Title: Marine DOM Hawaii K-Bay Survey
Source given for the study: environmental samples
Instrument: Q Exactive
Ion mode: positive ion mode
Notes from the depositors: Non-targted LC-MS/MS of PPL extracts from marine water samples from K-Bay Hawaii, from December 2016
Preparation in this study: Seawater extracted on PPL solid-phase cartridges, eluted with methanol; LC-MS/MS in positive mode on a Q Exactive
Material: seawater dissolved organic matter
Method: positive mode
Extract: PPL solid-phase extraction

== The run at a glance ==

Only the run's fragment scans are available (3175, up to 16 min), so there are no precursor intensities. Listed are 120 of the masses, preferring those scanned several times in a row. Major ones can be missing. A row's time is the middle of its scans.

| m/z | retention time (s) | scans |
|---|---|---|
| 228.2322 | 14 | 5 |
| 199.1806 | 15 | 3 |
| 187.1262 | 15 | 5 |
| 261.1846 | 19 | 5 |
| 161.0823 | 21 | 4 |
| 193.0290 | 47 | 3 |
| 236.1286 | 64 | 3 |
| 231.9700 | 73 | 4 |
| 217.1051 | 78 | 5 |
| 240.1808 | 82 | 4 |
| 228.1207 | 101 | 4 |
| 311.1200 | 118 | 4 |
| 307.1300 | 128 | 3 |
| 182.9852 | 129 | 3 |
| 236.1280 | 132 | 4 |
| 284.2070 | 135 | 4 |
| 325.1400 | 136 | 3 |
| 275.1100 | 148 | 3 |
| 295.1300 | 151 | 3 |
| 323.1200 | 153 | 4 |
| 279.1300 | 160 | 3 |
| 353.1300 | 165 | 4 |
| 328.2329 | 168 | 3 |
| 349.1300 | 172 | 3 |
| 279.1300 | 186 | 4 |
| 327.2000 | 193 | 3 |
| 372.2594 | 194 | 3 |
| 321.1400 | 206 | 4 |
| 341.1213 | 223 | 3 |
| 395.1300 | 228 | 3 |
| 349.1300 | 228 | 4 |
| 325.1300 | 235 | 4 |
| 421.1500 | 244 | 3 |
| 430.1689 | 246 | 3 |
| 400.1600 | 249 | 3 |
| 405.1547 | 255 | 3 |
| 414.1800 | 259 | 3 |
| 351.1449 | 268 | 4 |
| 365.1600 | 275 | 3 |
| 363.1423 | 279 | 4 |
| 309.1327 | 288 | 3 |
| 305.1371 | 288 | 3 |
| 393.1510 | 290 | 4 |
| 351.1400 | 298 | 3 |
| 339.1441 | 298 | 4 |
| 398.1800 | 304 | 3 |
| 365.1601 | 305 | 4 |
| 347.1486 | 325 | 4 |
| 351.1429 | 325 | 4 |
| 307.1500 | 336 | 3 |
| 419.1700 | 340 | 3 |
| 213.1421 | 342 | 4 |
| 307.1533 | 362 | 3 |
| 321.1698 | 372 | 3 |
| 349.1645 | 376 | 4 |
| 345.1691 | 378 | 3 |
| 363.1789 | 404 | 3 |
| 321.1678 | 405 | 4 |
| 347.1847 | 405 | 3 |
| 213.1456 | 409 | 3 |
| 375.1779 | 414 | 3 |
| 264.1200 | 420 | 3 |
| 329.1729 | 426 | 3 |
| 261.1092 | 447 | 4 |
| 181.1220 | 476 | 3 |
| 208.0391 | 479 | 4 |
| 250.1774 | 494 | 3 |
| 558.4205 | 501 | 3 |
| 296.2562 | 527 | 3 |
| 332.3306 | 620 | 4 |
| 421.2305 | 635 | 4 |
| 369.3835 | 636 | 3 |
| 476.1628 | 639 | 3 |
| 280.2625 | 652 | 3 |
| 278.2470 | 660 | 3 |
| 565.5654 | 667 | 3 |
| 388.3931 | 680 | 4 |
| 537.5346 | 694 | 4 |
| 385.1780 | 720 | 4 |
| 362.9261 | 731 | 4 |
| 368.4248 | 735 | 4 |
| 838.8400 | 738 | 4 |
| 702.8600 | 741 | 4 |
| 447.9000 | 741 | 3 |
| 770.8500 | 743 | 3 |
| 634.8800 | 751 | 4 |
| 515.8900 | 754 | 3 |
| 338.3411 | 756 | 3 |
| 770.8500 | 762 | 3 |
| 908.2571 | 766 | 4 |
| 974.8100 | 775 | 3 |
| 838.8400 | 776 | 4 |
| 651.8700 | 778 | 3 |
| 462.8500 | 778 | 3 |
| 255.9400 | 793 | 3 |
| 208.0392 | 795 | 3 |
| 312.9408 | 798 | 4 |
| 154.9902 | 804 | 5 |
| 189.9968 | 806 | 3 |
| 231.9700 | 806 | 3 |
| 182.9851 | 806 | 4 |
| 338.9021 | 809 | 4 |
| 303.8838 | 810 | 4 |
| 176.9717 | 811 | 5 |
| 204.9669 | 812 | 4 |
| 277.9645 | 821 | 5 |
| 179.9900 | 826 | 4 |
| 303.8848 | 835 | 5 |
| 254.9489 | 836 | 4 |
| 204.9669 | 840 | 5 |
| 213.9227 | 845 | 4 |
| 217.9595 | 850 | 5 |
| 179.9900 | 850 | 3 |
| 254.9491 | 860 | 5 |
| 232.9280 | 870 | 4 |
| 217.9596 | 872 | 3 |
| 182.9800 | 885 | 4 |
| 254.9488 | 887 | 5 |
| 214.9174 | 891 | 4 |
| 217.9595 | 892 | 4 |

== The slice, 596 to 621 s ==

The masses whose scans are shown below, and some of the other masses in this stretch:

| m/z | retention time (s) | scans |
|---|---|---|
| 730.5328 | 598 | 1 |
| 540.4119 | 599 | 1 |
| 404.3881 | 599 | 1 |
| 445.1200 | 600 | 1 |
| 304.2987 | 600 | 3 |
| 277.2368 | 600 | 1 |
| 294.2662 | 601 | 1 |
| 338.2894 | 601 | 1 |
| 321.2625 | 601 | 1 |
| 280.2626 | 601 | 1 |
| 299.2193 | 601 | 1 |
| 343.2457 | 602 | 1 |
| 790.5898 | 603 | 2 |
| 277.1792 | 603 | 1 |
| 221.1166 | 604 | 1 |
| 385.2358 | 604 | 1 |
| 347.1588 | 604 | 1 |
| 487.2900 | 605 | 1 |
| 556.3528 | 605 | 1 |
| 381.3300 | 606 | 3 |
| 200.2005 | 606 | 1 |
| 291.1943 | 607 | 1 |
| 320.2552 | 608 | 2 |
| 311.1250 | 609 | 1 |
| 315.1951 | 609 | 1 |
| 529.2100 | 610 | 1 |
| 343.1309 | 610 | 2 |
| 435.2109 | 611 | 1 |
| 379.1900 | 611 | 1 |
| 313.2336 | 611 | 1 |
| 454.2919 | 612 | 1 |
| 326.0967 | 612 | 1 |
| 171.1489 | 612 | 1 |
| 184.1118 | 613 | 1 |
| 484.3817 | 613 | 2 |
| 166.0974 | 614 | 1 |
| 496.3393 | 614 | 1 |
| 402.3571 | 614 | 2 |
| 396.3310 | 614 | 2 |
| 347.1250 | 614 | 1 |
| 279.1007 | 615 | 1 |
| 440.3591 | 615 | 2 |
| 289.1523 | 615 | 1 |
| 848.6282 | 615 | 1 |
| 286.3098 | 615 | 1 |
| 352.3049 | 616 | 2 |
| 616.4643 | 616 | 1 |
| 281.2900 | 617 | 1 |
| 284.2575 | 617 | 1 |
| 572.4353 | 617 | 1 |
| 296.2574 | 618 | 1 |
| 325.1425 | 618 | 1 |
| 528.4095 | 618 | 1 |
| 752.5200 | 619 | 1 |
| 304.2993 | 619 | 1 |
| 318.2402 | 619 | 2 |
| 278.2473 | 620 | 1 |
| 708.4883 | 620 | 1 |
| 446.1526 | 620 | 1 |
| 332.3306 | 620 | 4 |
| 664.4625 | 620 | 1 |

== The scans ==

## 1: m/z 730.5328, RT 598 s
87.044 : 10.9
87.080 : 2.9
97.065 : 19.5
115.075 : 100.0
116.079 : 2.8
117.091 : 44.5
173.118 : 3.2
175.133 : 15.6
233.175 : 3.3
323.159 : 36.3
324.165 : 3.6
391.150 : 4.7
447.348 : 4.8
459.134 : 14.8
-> Best ion formula, uncertain: C36H76NO13+.
Peak assignments:
  m/z 87.044 C4H7O2+
  m/z 97.065 C6H9O+
  m/z 115.075 C6H11O2+
  m/z 117.091 C6H13O2+
  m/z 175.133 C9H19O3+

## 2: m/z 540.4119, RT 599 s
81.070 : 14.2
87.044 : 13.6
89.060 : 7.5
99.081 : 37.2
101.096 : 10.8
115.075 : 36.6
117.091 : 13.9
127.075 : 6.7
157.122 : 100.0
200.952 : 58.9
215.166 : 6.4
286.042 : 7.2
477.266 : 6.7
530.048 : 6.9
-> Best ion formula, uncertain: C27H58NO9+.
Peak assignments:
  m/z 81.070 C6H9+
  m/z 87.044 C4H7O2+
  m/z 89.060 C4H9O2+
  m/z 99.081 C6H11O+
  m/z 101.096 C6H13O+
  m/z 115.075 C6H11O2+
  m/z 117.091 C6H13O2+
  m/z 127.075 C7H11O2+
  m/z 157.122 C9H17O2+
  m/z 215.166 C12H23O3+

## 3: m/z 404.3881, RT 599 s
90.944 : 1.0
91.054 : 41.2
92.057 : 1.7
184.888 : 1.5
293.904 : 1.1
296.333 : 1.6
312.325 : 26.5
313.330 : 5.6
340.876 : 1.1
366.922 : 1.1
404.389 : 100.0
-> Likely formula C27H50NO ([M]+, ion C27H50NO+). Class: Benzene and substituted derivatives.
Ranked candidates for C27H50NO [M]+:
  CCCCCCCCCCCCCCCCC(O)C[N+](C)(C)Cc1ccccc1 (in silico): 9%
  C[N+](C)(CCCCCCCCCCCCCCCCCCO)Cc1ccccc1 (in silico): 3%
  other: 88%
Peak assignments:
  m/z 91.054 C7H7+
  m/z 312.325 C20H42NO+ loss of C7H8
  m/z 404.389 C27H50NO+ precursor

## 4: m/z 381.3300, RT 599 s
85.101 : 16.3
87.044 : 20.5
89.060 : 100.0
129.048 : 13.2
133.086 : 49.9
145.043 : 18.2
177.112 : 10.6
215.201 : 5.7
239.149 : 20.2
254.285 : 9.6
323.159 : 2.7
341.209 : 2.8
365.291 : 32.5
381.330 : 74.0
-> Small ions: 89.060 C4H9O2+, 87.044 C4H7O2+, 85.101 C6H13+.

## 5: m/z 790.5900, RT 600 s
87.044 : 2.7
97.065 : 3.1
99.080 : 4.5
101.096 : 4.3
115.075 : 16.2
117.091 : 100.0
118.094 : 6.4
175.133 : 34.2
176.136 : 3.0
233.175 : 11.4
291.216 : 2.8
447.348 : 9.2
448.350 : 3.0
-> Likely CC(O)COC(C)COC(C)COC(C)COC(C)COC(C)COC(C)COC(C)COC(C)COC(C)COC(C)COC(C)COC(C)CO (C39H80O14, [M+NH4]+). Class: Organooxygen compounds.
Ranked candidates for C39H80O14 [M+NH4]+:
  CC(O)COC(C)COC(C)COC(C)COC(C)COC(C)COC(C)COC(C)COC(C)COC(C)COC(C)COC(C)COC(C)CO: 76%
  other: 24%
Peak assignments:
  m/z 99.080 C6H11O+
  m/z 101.096 C6H13O+
  m/z 115.075 C6H11O2+
  m/z 117.091 C6H13O2+
  m/z 175.133 C9H19O3+
  m/z 233.175 C12H25O4+

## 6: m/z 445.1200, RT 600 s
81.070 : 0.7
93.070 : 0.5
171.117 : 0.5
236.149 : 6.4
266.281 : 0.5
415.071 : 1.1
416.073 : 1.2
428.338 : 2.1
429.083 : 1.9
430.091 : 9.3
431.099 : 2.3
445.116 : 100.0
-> Small ions: 171.117 C13H15+, 93.070 C7H9+, 81.070 C6H9+.

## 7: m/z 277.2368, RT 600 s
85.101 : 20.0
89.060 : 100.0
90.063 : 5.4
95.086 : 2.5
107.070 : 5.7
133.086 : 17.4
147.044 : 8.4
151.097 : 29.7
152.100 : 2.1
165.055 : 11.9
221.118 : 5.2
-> [M+H]+ of C15H32O4; best candidate, uncertain: 2-[2-(2-nonoxyethoxy)ethoxy]ethanol, CCCCCCCCCOCCOCCOCCO. Class: Organooxygen compounds.
Ranked candidates for C15H32O4 [M+H]+:
  2-[2-(2-nonoxyethoxy)ethoxy]ethanol, CCCCCCCCCOCCOCCOCCO: 61%
  other: 39%
Peak assignments:
  m/z 85.101 C6H13+
  m/z 107.070 C4H11O3+
  m/z 151.097 C6H15O4+

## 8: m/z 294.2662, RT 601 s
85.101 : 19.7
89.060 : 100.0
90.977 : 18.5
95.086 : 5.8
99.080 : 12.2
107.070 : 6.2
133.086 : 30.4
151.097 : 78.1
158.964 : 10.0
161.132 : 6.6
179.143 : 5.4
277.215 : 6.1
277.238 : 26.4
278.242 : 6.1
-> Small ions: 89.060 C4H9O2+, 85.101 C6H13+.

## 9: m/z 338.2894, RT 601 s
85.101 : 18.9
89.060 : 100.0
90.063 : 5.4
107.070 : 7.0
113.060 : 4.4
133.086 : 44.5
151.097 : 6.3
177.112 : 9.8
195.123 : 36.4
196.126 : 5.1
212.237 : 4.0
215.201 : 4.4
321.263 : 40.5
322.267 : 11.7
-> Likely formula C17H36O5 ([M+NH4]+, ion C17H40NO5+). Class: Organooxygen compounds.
Ranked candidates for C17H36O5 [M+NH4]+:
  2-[2-[2-(2-nonoxyethoxy)ethoxy]ethoxy]ethanol, CCCCCCCCCOCCOCCOCCOCCO: 34%
  2-[2-[2-[2-(7-methyloctoxy)ethoxy]ethoxy]ethoxy]ethanol, CC(C)CCCCCCOCCOCCOCCOCCO: 6%
  other: 60%
Peak assignments:
  m/z 85.101 C6H13+
  m/z 107.070 C4H11O3+
  m/z 113.060 C6H9O2+
  m/z 151.097 C6H15O4+
  m/z 195.123 C8H19O5+
  m/z 212.237 C14H30N+
  m/z 321.263 C17H37O5+ loss of NH3

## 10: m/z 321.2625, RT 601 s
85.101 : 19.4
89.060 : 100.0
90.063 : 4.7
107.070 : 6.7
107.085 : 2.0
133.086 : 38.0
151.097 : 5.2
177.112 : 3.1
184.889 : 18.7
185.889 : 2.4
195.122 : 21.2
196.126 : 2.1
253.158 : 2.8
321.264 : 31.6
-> Comes out with scan 9, and together they fit one molecule, C17H36O5, as [M+NH4]+ there and [M+H]+ here. The ion is then C17H37O5+.
Ranked candidates for C17H36O5 [M+H]+:
  2-[2-[2-(2-nonoxyethoxy)ethoxy]ethoxy]ethanol, CCCCCCCCCOCCOCCOCCOCCO: 49%
  2-[2-[2-[2-(7-methyloctoxy)ethoxy]ethoxy]ethoxy]ethanol, CC(C)CCCCCCOCCOCCOCCOCCO: 4%
  2-[2-[2-[2-(2-methyloctoxy)ethoxy]ethoxy]ethoxy]ethanol, CCCCCCC(C)COCCOCCOCCOCCO: 4%
  2-[2-[2-[2-(3-methyloctoxy)ethoxy]ethoxy]ethoxy]ethanol, CCCCCC(C)CCOCCOCCOCCOCCO: 4%
  2-[2-[2-[2-(6-methyloctoxy)ethoxy]ethoxy]ethoxy]ethanol, CCC(C)CCCCCOCCOCCOCCOCCO: 3%
  other: 36%
Peak assignments:
  m/z 85.101 C6H13+
  m/z 107.070 C4H11O3+
  m/z 151.097 C6H15O4+
  m/z 195.122 C8H19O5+
  m/z 321.264 C17H37O5+ precursor

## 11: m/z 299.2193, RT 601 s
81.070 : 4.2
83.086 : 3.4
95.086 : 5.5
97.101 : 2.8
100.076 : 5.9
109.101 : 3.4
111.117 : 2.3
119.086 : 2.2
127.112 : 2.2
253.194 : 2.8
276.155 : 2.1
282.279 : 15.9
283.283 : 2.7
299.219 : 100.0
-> Appears at about the same time as scan 7, and the two masses fit one molecule, C15H32O4, as [M+H]+ there and [M+Na]+ here. So this ion is probably C15H32NaO4+.

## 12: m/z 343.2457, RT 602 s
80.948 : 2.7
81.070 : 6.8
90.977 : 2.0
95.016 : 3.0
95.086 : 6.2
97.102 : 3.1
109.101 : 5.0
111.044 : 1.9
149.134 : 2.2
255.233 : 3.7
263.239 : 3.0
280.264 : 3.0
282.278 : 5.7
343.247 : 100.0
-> Appears at about the same time as scan 9, and the two masses fit one molecule, C17H36O5, as [M+NH4]+ there and [M+Na]+ here. That would make the ion C17H36NaO5+.

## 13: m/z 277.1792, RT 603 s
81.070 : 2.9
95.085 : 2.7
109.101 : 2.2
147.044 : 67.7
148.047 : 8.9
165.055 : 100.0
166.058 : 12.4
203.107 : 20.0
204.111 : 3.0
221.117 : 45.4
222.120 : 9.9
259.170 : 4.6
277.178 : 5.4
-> [M+H]+ of C17H24O3; best candidate, uncertain: 3,5-Di-tert-butyl-4-hydroxycinnamic acid, (E)-, CC(C)(C)c1cc(C=CC(=O)O)cc(C(C)(C)C)c1O. Class: Cinnamic acids and derivatives.
Ranked candidates for C17H24O3 [M+H]+:
  3,5-Di-tert-butyl-4-hydroxycinnamic acid, (E)-, CC(C)(C)c1cc(C=CC(=O)O)cc(C(C)(C)C)c1O: 70%
  6,8-ditert-butyl-2-hydroxy-2,3-dihydrochromen-4-one, CC(C)(C)c1cc2c(c(C(C)(C)C)c1)OC(O)CC2=O: 4%
  other: 26%
Peak assignments:
  m/z 147.044 C9H7O2+
  m/z 165.055 C9H9O3+
  m/z 203.107 C13H15O2+ loss of C4H10O
  m/z 221.117 C13H17O3+ loss of C4H8
  m/z 259.170 C17H23O2+ loss of H2O
  m/z 277.178 C17H25O3+ precursor

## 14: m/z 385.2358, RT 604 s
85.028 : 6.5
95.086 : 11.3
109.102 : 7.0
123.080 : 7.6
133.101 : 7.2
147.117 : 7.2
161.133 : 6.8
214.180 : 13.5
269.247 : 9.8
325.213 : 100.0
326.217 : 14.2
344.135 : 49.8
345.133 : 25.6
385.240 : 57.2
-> Best ion formula, uncertain: C24H33O4+. A better scan would help confirm this.

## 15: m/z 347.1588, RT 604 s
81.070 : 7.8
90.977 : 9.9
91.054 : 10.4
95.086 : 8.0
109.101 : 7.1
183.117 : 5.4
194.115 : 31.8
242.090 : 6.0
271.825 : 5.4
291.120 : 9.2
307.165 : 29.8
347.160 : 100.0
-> Small ions: 109.101 C8H13+, 95.086 C7H11+, 91.054 C7H7+, 81.070 C6H9+. Tentative formulas, best first: C18H23N2O5+, score 0.30; C14H29NaO6P+, score 0.15.

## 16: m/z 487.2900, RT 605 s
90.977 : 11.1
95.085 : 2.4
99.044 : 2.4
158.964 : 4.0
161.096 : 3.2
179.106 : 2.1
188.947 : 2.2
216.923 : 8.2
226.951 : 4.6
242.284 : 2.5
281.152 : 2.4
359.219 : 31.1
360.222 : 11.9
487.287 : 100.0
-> Small ions: 95.085 C7H11+.

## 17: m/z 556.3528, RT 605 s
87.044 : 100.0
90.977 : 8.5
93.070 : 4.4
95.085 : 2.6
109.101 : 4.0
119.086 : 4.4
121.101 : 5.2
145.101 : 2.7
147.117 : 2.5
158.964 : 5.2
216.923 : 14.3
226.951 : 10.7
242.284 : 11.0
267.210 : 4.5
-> Small ions: 121.101 C9H13+, 87.044 C4H7O2+. Tentative formulas, best first: C26H56NO7P2+, score 0.17.

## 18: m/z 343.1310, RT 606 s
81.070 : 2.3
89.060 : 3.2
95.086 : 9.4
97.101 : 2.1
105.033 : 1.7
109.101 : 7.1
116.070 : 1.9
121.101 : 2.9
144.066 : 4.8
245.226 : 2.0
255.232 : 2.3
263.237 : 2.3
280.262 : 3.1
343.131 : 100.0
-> Small ions: 144.066 C6H10NO3+, 121.101 C9H13+, 116.070 C5H10NO2+, 109.101 C8H13+, 97.101 C7H13+, 95.086 C7H11+, 89.060 C4H9O2+, 81.070 C6H9+.

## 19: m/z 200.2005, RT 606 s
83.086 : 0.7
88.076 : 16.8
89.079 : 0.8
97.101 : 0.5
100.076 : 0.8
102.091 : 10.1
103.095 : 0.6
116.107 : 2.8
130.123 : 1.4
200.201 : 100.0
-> [M+H]+ of C12H25NO; probably Dodecanamide, CCCCCCCCCCCC(N)=O or a near isomer. Class: Fatty Acyls.
Peak assignments:
  m/z 83.086 C6H11+
  m/z 88.076 C4H10NO+
  m/z 100.076 C5H10NO+
  m/z 102.091 C5H12NO+ loss of C7H14
  m/z 116.107 C6H14NO+ loss of C6H12
  m/z 130.123 C7H16NO+ loss of C5H10
  m/z 200.201 C12H26NO+ precursor

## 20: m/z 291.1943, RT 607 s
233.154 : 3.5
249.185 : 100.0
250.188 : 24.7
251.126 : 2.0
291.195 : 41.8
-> Ion formula C18H27O3+; adduct and structure open.
Peak assignments:
  m/z 249.185 C16H25O2+ loss of C2H2O
  m/z 291.195 C18H27O3+ precursor

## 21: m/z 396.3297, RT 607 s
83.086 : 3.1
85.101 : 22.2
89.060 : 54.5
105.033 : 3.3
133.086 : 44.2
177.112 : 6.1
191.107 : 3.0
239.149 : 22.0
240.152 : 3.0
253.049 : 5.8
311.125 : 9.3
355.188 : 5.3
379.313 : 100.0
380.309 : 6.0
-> Likely formula C20H42O6 ([M+NH4]+, ion C20H46NO6+). Class: Organooxygen compounds.
Ranked candidates for C20H42O6 [M+NH4]+:
  2-[2-[2-[2-(2-decoxyethoxy)ethoxy]ethoxy]ethoxy]ethanol, CCCCCCCCCCOCCOCCOCCOCCOCCO: 45%
  CCCCCCC(C)CCOCCOCCOCCOCCOCCO: 7%
  CCC(C)CCCCCCOCCOCCOCCOCCOCCO: 6%
  CC(C)CCCC(C)CCOCCOCCOCCOCCOCCO: 5%
  CC(C)CCCCCCCOCCOCCOCCOCCOCCO: 3%
  other: 34%
Peak assignments:
  m/z 85.101 C6H13+
  m/z 89.060 C4H9O2+
  m/z 133.086 C6H13O3+
  m/z 177.112 C8H17O4+
  m/z 239.149 C10H23O6+

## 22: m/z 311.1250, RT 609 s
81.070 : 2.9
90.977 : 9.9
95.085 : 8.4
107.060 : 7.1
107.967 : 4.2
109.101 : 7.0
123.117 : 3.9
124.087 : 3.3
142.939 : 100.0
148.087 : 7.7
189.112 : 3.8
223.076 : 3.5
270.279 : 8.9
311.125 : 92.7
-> Small ions: 109.101 C8H13+, 107.060 C6H7N2+, 95.085 C7H11+.

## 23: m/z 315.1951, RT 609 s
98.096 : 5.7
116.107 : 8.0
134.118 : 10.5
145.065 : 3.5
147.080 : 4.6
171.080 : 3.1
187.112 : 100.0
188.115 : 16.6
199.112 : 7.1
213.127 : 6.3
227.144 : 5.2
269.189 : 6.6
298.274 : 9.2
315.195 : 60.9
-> Level 2: 1,4a-dimethyl-9-oxo-7-propan-2-yl-3,4,10,10a-tetrahydro-2H-phenanthrene-1-carboxylic acid | C20H26O3 | [M+H]+ | CC(C)c1ccc2c(c1)C(=O)CC1C(C)(C(=O)O)CCCC21C. (Prenol lipids).
Peak assignments:
  m/z 145.065 C10H9O+
  m/z 147.080 C10H11O+
  m/z 171.080 C12H11O+
  m/z 187.112 C13H15O+
  m/z 199.112 C14H15O+
  m/z 213.127 C15H17O+
  m/z 227.144 C16H19O+ loss of C4H8O2
  m/z 269.189 C19H25O+ loss of CH2O2
  m/z 315.195 C20H27O3+ precursor

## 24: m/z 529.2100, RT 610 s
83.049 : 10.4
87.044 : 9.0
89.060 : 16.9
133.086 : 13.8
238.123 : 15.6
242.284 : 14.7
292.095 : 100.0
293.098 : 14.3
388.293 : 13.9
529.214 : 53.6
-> Small ions: 133.086 C6H13O3+, 89.060 C4H9O2+, 87.044 C4H7O2+.

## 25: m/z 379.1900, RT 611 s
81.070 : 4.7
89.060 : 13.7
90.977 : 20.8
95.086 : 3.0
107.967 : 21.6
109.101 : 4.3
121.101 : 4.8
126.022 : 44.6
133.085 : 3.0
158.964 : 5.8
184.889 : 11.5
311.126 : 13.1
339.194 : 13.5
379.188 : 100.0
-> Small ions: 121.101 C9H13+, 109.101 C8H13+, 95.086 C7H11+, 89.060 C4H9O2+, 81.070 C6H9+.

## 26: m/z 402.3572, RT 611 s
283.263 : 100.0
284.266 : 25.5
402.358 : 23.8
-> [M]+ of C23H48NO4; probably 2-hexadecanoyloxyethyl-bis(2-hydroxyethyl)-methylazanium, CCCCCCCCCCCCCCCC(=O)OCC[N+](C)(CCO)CCO or a near isomer.
Peak assignments:
  m/z 283.263 C18H35O2+
  m/z 402.358 C23H48NO4+ precursor

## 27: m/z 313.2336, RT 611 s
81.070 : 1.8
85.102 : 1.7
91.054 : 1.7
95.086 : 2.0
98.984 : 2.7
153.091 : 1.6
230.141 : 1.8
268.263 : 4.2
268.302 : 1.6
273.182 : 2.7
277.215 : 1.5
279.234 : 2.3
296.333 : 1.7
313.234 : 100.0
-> Ion formula C16H34NaO4+; adduct and structure open. This ion alone may not settle the call.

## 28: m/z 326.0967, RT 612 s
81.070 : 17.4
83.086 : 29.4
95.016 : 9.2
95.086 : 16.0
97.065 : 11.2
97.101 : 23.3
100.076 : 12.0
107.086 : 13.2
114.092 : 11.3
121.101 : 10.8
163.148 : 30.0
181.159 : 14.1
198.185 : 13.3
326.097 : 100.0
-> Small ions: 121.101 C9H13+, 107.086 C8H11+, 97.101 C7H13+, 95.086 C7H11+, 83.086 C6H11+, 81.070 C6H9+.

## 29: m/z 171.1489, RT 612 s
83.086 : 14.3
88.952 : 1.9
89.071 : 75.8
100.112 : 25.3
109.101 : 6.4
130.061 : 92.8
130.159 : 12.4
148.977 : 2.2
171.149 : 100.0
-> Likely formula C9H18N2O ([M+H]+, ion C9H19N2O+).
Ranked candidates for C9H18N2O [M+H]+:
  2-amino-N-cyclohexylpropanamide, CC(N)C(=O)NC1CCCCC1: 25%
  1-Cyclohexyl-3-ethylurea, CCNC(=O)NC1CCCCC1: 12%
  other: 63%
Peak assignments:
  m/z 83.086 C6H11+ loss of C3H8N2O
  m/z 89.071 C3H9N2O+ loss of C6H10
  m/z 100.112 C6H14N+ loss of C3H5NO
  m/z 109.101 C8H13+ loss of CH6N2O
  m/z 171.149 C9H19N2O+ precursor

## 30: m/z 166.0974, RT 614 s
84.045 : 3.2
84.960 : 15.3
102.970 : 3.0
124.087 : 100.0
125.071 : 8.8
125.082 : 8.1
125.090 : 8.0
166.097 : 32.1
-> Likely formula C8H11N3O ([M+H]+, ion C8H12N3O+).
Ranked candidates for C8H11N3O [M+H]+:
  N-(2,5-dimethylpyrimidin-4-yl)acetamide, CC(=O)Nc1nc(C)ncc1C (in silico): 9%
  CC(=O)Nc1cnc(C)nc1C (in silico): 4%
  CC(=O)Nc1nc(C)cnc1C (in silico): 4%
  other: 83%
Peak assignments:
  m/z 124.087 C6H10N3+ loss of C2H2O
  m/z 125.071 C6H9N2O+ loss of C2H3N
  m/z 166.097 C8H12N3O+ precursor

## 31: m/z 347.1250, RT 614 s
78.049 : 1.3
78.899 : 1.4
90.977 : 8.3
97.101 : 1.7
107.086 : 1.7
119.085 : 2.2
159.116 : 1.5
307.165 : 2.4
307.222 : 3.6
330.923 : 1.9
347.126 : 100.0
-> Best ion formula, uncertain: C20H20NaO4+. This ion alone may not settle the call.

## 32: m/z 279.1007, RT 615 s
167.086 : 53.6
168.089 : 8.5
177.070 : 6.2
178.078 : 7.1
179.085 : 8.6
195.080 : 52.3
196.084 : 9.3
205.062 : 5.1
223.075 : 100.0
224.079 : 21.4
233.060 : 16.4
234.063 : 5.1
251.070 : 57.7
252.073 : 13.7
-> Likely formula C18H14O3 ([M+H]+, ion C18H15O3+).
Ranked candidates for C18H14O3 [M+H]+:
  2-ethoxy-3-phenylnaphthalene-1,4-dione, CCOC1=C(c2ccccc2)C(=O)c2ccccc2C1=O: 34%
  2-ethoxy-6-phenylnaphthalene-1,4-dione, CCOC1=CC(=O)c2cc(-c3ccccc3)ccc2C1=O: 12%
  2-(4-ethoxyphenyl)naphthalene-1,4-dione, CCOc1ccc(C2=CC(=O)c3ccccc3C2=O)cc1: 5%
  2-ethoxy-5-phenylnaphthalene-1,4-dione, CCOC1=CC(=O)c2c(cccc2-c2ccccc2)C1=O: 3%
  other: 46%
Peak assignments:
  m/z 167.086 C13H11+
  m/z 177.070 C14H9+
  m/z 179.085 C14H11+
  m/z 195.080 C14H11O+ loss of C4H4O2
  m/z 223.075 C15H11O2+ loss of C3H4O
  m/z 233.060 C16H9O2+ loss of C2H6O
  m/z 251.070 C16H11O3+ loss of C2H4

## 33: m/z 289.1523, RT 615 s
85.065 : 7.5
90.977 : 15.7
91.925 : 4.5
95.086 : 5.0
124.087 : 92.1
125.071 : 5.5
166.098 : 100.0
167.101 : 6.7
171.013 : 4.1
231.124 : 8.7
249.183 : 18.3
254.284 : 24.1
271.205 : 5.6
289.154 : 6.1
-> Best ion formula, uncertain: C12H27NaO4P+. This ion alone may not settle the call.

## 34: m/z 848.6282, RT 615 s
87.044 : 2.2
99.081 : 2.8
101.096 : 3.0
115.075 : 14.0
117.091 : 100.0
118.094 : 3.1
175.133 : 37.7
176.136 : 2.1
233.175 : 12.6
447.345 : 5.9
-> Likely CC(O)COC(C)COC(C)COC(C)COC(C)COC(C)COC(C)COC(C)COC(C)COC(C)COC(C)COC(C)COC(C)COC(C)CO (C42H86O15, [M+NH4]+). Class: Organooxygen compounds.
Ranked candidates for C42H86O15 [M+NH4]+:
  CC(O)COC(C)COC(C)COC(C)COC(C)COC(C)COC(C)COC(C)COC(C)COC(C)COC(C)COC(C)COC(C)COC(C)CO: 78%
  other: 22%
Peak assignments:
  m/z 115.075 C6H11O2+
  m/z 117.091 C6H13O2+
  m/z 175.133 C9H19O3+
  m/z 233.175 C12H25O4+
  m/z 447.345 C28H47O4+

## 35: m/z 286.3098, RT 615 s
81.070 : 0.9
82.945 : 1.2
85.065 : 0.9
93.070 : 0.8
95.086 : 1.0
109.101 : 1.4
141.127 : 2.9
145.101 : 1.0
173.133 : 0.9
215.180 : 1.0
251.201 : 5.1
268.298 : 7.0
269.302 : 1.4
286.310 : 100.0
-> Best ion formula, uncertain: C18H40NO+. A better scan would help confirm this.

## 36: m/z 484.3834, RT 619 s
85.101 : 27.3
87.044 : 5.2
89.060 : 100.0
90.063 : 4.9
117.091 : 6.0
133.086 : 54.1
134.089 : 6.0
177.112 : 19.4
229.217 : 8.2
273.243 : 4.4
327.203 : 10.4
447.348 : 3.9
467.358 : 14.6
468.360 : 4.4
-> Tentatively CCCCCCCCCCOCCOCCOCCOCCOCCOCCOCCO or a related isomer (C24H50O8, [M+NH4]+). Class: Organooxygen compounds.
Peak assignments:
  m/z 85.101 C6H13+
  m/z 87.044 C4H7O2+
  m/z 89.060 C4H9O2+
  m/z 117.091 C6H13O2+
  m/z 133.086 C6H13O3+
  m/z 177.112 C8H17O4+
  m/z 229.217 C14H29O2+
  m/z 327.203 C14H31O8+
  m/z 467.358 C24H51O8+ loss of NH3

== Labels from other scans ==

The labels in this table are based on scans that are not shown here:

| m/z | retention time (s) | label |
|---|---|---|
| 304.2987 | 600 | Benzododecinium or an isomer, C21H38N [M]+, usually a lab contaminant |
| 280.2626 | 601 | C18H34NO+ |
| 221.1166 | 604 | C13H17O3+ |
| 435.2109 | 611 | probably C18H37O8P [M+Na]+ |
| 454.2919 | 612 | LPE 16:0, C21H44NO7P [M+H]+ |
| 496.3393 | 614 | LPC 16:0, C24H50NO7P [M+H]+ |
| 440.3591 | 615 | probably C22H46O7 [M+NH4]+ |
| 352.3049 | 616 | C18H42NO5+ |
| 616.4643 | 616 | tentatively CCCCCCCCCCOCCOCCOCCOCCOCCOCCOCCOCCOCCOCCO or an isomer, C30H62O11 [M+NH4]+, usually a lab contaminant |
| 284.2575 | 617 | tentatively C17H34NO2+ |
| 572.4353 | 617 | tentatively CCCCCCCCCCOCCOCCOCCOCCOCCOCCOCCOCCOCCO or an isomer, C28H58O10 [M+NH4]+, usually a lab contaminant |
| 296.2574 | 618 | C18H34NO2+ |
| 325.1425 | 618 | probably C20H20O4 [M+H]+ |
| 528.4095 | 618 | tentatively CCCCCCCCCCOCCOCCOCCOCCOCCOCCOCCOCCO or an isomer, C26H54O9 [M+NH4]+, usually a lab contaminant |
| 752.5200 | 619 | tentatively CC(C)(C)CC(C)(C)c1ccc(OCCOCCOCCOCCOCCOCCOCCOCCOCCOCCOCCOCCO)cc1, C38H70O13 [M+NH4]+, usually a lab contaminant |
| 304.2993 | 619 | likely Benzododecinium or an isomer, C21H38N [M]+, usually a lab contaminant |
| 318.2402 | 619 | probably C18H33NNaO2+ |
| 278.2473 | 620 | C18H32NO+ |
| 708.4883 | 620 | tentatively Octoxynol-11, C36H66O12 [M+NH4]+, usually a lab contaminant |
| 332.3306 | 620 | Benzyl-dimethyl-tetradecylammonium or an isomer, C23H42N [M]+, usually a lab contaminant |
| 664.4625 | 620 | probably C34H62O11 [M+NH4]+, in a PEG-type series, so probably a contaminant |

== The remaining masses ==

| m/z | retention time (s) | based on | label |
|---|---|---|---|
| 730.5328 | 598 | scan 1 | tentatively C36H76NO13+ |
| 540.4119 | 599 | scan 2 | tentatively C27H58NO9+ |
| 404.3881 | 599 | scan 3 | probably C27H50NO [M]+ |
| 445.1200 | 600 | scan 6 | not assigned |
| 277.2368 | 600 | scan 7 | tentatively 2-[2-(2-nonoxyethoxy)ethoxy]ethanol, C15H32O4 [M+H]+, usually a lab contaminant |
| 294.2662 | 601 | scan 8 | not assigned |
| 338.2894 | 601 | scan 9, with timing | probably [M+NH4]+ of the molecule that gives 321.2625 (C17H36O5) |
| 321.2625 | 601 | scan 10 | probably C17H36O5 [M+H]+ |
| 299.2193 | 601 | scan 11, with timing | probably [M+Na]+ of the molecule that gives 277.2368 (tentatively 2-[2-(2-nonoxyethoxy)ethoxy]ethanol), usually a lab contaminant |
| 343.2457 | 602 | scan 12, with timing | probably [M+Na]+ of the molecule that gives 321.2625 (C17H36O5) |
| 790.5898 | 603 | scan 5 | likely CC(O)COC(C)COC(C)COC(C)COC(C)COC(C)COC(C)COC(C)COC(C)COC(C)COC(C)COC(C)COC(C)CO, C39H80O14 [M+NH4]+, usually a lab contaminant |
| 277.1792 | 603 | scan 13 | tentatively 3,5-Di-tert-butyl-4-hydroxycinnamic acid, (E)-, C17H24O3 [M+H]+, usually a lab contaminant |
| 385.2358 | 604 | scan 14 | tentatively C24H33O4+ |
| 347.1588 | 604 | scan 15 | not assigned |
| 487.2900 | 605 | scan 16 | not assigned |
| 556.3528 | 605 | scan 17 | not assigned |
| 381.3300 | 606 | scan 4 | not assigned |
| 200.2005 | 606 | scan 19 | likely Dodecanamide or an isomer, C12H25NO [M+H]+, usually a lab contaminant |
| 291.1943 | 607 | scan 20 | C18H27O3+ |
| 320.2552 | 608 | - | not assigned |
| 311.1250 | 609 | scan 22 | not assigned |
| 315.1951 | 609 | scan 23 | putatively 1,4a-dimethyl-9-oxo-7-propan-2-yl-3,4,10,10a-tetrahydro-2H-phenanthrene-1-carboxylic acid, C20H26O3 [M+H]+ |
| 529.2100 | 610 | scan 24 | not assigned |
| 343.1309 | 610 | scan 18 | not assigned |
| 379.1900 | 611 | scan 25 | not assigned |
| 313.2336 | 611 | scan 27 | probably C16H34NaO4+ |
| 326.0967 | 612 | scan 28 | not assigned |
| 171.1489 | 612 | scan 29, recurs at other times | probably C9H18N2O [M+H]+ (perhaps background, or a peak's tail) |
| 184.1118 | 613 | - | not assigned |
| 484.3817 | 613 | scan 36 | tentatively CCCCCCCCCCOCCOCCOCCOCCOCCOCCOCCO or an isomer, C24H50O8 [M+NH4]+, usually a lab contaminant |
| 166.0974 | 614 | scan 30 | probably C8H11N3O [M+H]+ |
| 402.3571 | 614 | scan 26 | likely 2-hexadecanoyloxyethyl-bis(2-hydroxyethyl)-methylazanium or an isomer, C23H48NO4 [M]+, usually a lab contaminant |
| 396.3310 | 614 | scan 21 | probably C20H42O6 [M+NH4]+ |
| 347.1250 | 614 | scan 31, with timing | probably [M+Na]+ of the molecule that gives 325.1425 (C20H20O4) |
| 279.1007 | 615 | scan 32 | probably C18H14O3 [M+H]+ |
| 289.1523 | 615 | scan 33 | tentatively C12H27NaO4P+ |
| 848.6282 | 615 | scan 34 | likely CC(O)COC(C)COC(C)COC(C)COC(C)COC(C)COC(C)COC(C)COC(C)COC(C)COC(C)COC(C)COC(C)COC(C)CO, C42H86O15 [M+NH4]+, usually a lab contaminant |
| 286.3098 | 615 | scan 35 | tentatively C18H40NO+ |
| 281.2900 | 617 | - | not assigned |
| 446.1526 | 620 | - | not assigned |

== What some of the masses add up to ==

- At 600 s, 2 masses probably come from one molecule, tentatively 2-[2-(2-nonoxyethoxy)ethoxy]ethanol (C15H32O4), usually a lab contaminant: 277.2368 [M+H]+ and 299.2193 [M+Na]+.
- At 601 s, 3 masses probably come from one molecule, C17H36O5: 321.2625 [M+H]+, 343.2457 [M+Na]+ and 338.2894 [M+NH4]+.
- At 618 s, 2 masses probably come from one molecule, C20H20O4: 325.1425 [M+H]+ and 347.1250 [M+Na]+.